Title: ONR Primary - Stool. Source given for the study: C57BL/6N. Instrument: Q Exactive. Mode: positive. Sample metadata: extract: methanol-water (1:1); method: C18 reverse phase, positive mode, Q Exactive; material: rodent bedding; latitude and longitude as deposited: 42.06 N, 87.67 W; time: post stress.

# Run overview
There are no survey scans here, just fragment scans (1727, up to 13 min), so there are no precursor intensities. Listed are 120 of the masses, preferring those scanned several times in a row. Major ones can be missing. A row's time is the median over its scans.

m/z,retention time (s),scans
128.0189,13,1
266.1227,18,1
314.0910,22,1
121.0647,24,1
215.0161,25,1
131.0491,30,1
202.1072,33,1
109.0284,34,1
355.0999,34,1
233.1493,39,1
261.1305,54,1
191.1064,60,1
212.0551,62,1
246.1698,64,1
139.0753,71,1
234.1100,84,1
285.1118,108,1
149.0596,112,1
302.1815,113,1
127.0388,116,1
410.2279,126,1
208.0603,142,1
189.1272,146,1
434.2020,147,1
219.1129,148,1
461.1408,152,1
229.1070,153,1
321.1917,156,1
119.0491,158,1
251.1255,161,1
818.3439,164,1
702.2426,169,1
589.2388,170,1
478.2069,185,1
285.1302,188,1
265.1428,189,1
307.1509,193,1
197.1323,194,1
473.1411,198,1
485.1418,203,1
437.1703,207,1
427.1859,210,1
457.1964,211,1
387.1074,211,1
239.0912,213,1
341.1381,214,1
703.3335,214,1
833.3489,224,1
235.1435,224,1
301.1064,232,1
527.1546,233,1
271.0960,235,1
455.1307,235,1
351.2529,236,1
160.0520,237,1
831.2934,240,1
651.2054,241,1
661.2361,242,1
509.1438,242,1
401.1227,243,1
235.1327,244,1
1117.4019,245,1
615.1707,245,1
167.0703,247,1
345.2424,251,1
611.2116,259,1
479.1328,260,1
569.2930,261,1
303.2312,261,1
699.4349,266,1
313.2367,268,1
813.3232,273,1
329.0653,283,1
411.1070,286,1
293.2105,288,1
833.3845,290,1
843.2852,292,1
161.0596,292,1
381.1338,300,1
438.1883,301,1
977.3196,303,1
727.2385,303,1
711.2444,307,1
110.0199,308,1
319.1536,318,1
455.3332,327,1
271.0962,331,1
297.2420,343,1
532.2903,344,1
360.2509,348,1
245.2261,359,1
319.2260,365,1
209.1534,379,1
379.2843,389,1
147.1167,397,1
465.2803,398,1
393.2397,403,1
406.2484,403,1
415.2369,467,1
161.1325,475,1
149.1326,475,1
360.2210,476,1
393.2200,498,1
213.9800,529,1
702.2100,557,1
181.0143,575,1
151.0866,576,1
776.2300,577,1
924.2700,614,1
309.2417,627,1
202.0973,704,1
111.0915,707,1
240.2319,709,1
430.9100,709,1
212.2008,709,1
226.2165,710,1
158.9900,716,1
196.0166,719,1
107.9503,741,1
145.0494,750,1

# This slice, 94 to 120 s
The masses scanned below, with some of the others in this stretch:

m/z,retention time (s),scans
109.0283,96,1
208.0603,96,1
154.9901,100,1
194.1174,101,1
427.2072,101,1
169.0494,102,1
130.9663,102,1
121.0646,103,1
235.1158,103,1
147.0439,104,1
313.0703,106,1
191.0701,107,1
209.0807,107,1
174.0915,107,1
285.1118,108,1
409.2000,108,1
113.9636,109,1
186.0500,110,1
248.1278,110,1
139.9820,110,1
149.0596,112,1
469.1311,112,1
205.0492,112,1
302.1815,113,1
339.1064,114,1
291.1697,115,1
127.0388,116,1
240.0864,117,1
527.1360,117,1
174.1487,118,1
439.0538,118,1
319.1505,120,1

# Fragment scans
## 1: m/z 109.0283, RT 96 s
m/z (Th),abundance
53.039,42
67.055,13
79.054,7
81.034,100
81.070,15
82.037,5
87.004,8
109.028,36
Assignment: Composition C6H5O2+; not identified further.
Peak assignments:
- 53.039 C4H5+ (loss of C2O2)
- 81.034 C5H5O+ (loss of CO)
- 109.028 precursor
Structure candidates, most likely first:
- 1,4-benzoquinone, O=C1C=CC(=O)C=C1 as [M+H]+, p=27%
- 5-Hydroxymethyl-2-furancarboxaldehyde, O=Cc1ccc(CO)o1 as [M+H-H2O]+, p=10%
- 1,2-Benzoquinone, O=C1C=CC=CC1=O as [M+H]+, p=6%
- not listed, p=57%

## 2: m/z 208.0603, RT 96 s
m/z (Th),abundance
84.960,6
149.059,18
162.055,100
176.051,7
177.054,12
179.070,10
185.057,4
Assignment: Likely formula C10H9NO4 ([M+H]+, ion C10H10NO4+).
Peak assignments:
- 149.059 C9H9O2+ (loss of CHNO2)
- 162.055 C9H8NO2+ (loss of CH2O2)

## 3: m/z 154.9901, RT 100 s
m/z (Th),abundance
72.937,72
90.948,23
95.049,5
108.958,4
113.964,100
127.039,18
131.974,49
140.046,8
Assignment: Reads as inorganic or metal-containing ion.

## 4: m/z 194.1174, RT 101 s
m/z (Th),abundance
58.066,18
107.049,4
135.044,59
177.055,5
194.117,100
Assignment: [M]+ of C11H16NO2; a weak lead is (4-carboxyphenyl)methyl-trimethylazanium, C[N+](C)(C)Cc1ccc(C(=O)O)cc1 or something close to it.
Peak assignments:
- 58.066 C3H8N+
- 107.049 C7H7O+ (loss of C4H9NO)
- 135.044 C8H7O2+ (loss of C3H9N)
- 194.117 precursor
Structure candidates for C11H16NO2 [M]+, most likely first:
- (4-carboxyphenyl)methyl-trimethylazanium, C[N+](C)(C)Cc1ccc(C(=O)O)cc1, p=50%
- (3-carboxyphenyl)methyl-trimethylazanium, C[N+](C)(C)Cc1cccc(C(=O)O)c1, p=6%
- not listed, p=44%

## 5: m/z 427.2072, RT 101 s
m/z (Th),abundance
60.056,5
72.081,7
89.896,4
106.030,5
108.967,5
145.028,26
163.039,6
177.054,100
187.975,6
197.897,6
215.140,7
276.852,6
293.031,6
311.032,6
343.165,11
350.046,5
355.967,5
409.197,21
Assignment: Ion formula probably C20H31N2O8+.
Peak assignments:
- 72.081 C4H10N+
- 145.028 C9H5O2+
- 163.039 C9H7O3+
- 177.054 C10H9O3+
- 343.165 C19H23N2O4+
- 409.197 C20H29N2O7+ (loss of H2O)

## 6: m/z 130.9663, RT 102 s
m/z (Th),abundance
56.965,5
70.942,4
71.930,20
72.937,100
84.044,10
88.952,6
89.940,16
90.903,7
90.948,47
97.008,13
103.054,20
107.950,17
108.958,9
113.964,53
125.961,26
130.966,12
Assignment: Reads as inorganic or metal-containing ion.

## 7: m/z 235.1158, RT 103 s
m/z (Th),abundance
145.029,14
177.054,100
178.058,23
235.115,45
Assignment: Composition C13H16NO3+; not identified further. What was isolated is the M+1 isotope of that ion.

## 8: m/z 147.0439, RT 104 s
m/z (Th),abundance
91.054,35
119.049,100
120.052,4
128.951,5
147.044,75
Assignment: Composition C9H7O2+; not identified further.
Peak assignments:
- 91.054 C7H7+ (loss of C2O2)
- 119.049 C8H7O+ (loss of CO)
- 147.044 precursor

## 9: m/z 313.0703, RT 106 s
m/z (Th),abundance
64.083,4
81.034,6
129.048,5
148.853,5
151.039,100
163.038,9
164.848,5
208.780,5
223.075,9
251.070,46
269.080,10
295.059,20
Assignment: Composition C17H13O6+; not identified further.
Peak assignments:
- 81.034 C5H5O+
- 151.039 C8H7O3+
- 163.038 C9H7O3+
- 223.075 C15H11O2+ (loss of C2H2O4)
- 251.070 C16H11O3+ (loss of CH2O3)
- 295.059 C17H11O5+ (loss of H2O)

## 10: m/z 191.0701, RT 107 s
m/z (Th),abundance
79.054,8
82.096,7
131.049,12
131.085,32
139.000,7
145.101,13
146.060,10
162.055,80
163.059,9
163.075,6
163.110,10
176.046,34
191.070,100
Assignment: Composition C11H11O3+; not identified further.

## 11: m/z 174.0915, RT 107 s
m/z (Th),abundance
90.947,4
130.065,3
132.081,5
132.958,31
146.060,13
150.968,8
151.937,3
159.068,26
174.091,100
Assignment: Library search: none. No formula scored well. Losses from the precursor: C2H4 to 146.060, C2H2O to 132.081. Fragments with one fitting formula: 132.081 C9H10N+, 130.065 C9H8N+.

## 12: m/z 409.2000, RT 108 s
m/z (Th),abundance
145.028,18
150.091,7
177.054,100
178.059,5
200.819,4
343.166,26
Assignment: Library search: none. Ranked ion formulas (unconfirmed): C17H33N2O7S+ 0.44. Fragments with one fitting formula: 150.091 C9H12NO+.

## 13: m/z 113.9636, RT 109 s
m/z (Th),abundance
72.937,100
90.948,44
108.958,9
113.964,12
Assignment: Reads as iron adduct ion (FeC2H4NO+).

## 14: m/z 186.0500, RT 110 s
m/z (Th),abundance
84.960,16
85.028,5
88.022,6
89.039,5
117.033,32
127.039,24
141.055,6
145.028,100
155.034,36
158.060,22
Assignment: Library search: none. No formula scored well.

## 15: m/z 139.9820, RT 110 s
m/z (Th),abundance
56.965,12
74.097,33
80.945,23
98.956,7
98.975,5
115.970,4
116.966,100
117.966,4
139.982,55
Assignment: Reads as inorganic or metal-containing ion.

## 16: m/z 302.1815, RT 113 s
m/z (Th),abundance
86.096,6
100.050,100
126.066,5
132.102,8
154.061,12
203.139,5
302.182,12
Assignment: Ion formula probably C12H24N5O4+.
Peak assignments:
- 86.096 C5H12N+
- 100.050 C3H6N3O+
- 126.066 C5H8N3O+
- 132.102 C6H14NO2+
- 154.061 C6H8N3O2+
- 203.139 C9H19N2O3+ (loss of C3H5N3O)
- 302.182 precursor

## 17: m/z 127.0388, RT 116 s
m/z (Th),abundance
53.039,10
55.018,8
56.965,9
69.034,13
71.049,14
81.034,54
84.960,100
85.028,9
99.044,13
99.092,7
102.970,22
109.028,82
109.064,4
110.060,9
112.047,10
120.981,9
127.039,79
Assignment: Composition C6H7O3+; not identified further.
Peak assignments:
- 53.039 C4H5+ (loss of C2H2O3)
- 55.018 C3H3O+ (loss of C3H4O2)
- 69.034 C4H5O+ (loss of C2H2O2)
- 71.049 C4H7O+ (loss of C2O2)
- 81.034 C5H5O+ (loss of CH2O2)
- 85.028 C4H5O2+ (loss of C2H2O)
- 99.044 C5H7O2+ (loss of CO)
- 109.028 C6H5O2+ (loss of H2O)
- 127.039 precursor

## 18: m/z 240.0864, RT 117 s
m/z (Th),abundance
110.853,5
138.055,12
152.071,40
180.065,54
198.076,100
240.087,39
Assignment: Likely formula C11H13NO5 ([M+H]+, ion C11H14NO5+).
Peak assignments:
- 138.055 C7H8NO2+
- 152.071 C8H10NO2+ (loss of C3H4O3)
- 180.065 C9H10NO3+ (loss of C2H4O2)
- 198.076 C9H12NO4+ (loss of C2H2O)
- 240.087 precursor

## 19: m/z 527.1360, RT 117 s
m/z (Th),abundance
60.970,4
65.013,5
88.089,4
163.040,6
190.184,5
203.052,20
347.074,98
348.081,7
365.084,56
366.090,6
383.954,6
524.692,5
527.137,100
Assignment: [M+Na]+ of C21H28O14; a weak lead is O=C(C=Cc1ccc(O)c(O)c1)OC1C(OC2(CO)OC(CO)C(O)C2O)OC(CO)C(O)C1O or something close to it. Likely class: Cinnamic acids and derivatives.
Peak assignments:
- 163.040 C9H7O3+
- 203.052 C6H12NaO6+
- 347.074 C15H16NaO8+
- 365.084 C15H18NaO9+
- 527.137 precursor
Structure candidates for C21H28O14 [M+Na]+, most likely first:
- O=C(C=Cc1ccc(O)c(O)c1)OC1C(OC2(CO)OC(CO)C(O)C2O)OC(CO)C(O)C1O, p=11%
- not listed, p=89%

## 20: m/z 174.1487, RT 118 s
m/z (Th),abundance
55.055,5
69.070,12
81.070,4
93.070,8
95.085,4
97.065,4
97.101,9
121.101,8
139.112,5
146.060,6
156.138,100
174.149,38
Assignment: [M+H]+ of C9H19NO2; best candidate, uncertain: 9-aminononanoic acid, NCCCCCCCCC(=O)O.
Peak assignments:
- 55.055 C4H7+
- 69.070 C5H9+
- 81.070 C6H9+
- 93.070 C7H9+
- 95.085 C7H11+
- 97.065 C6H9O+
- 97.101 C7H13+ (loss of C2H7NO2)
- 121.101 C9H13+ (loss of 2 H2O + NH3)
- 139.112 C9H15O+ (loss of H2O + NH3)
- 156.138 C9H18NO+ (loss of H2O)
- 174.149 precursor
Structure candidates for C9H19NO2 [M+H]+, most likely first:
- 9-aminononanoic acid, NCCCCCCCCC(=O)O, p=68%
- not listed, p=32%

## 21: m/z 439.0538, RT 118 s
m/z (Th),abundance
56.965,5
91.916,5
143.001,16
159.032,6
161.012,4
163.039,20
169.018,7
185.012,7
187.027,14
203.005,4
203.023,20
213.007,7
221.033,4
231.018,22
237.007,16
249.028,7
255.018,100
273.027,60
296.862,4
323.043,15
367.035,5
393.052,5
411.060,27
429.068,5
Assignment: Reads as metal adduct ion.

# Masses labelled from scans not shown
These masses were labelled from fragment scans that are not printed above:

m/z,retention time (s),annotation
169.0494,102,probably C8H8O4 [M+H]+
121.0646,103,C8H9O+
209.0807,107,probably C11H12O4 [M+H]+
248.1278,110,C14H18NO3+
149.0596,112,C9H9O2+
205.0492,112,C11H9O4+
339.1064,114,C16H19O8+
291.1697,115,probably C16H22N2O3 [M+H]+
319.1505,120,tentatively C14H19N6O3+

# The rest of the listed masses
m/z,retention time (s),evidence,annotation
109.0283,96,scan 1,C6H5O2+
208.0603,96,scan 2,probably C10H9NO4 [M+H]+
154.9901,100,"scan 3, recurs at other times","probably an inorganic or metal-containing ion (perhaps background, or a peak's tail)"
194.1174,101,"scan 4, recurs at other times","tentatively (4-carboxyphenyl)methyl-trimethylazanium or an isomer, C11H16NO2 [M]+, usually a lab contaminant (perhaps background, or a peak's tail)"
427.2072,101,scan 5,tentatively C20H31N2O8+
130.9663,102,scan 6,probably an inorganic or metal-containing ion
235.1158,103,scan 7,perhaps an isotope peak of C13H16NO3+
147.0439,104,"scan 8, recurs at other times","C9H7O2+ (perhaps background, or a peak's tail)"
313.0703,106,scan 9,C17H13O6+
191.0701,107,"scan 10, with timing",probably [M+H-H2O]+ of the molecule that gives 209.0807 (C11H12O4)
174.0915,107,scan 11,unlabelled
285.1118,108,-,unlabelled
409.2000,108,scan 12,unlabelled
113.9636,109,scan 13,probably an iron adduct ion
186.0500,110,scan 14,unlabelled
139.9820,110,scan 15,probably an inorganic or metal-containing ion
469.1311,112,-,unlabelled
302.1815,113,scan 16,tentatively C12H24N5O4+
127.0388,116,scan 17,C6H7O3+
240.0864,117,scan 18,probably C11H13NO5 [M+H]+
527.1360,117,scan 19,"tentatively O=C(C=Cc1ccc(O)c(O)c1)OC1C(OC2(CO)OC(CO)C(O)C2O)OC(CO)C(O)C1O or an isomer, C21H28O14 [M+Na]+"
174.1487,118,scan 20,"tentatively 9-aminononanoic acid, C9H19NO2 [M+H]+"
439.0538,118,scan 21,probably a metal adduct ion

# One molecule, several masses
- At 107 s, 2 masses probably come from one molecule, C11H12O4: 209.0807 [M+H]+ and 191.0701 [M+H-H2O]+.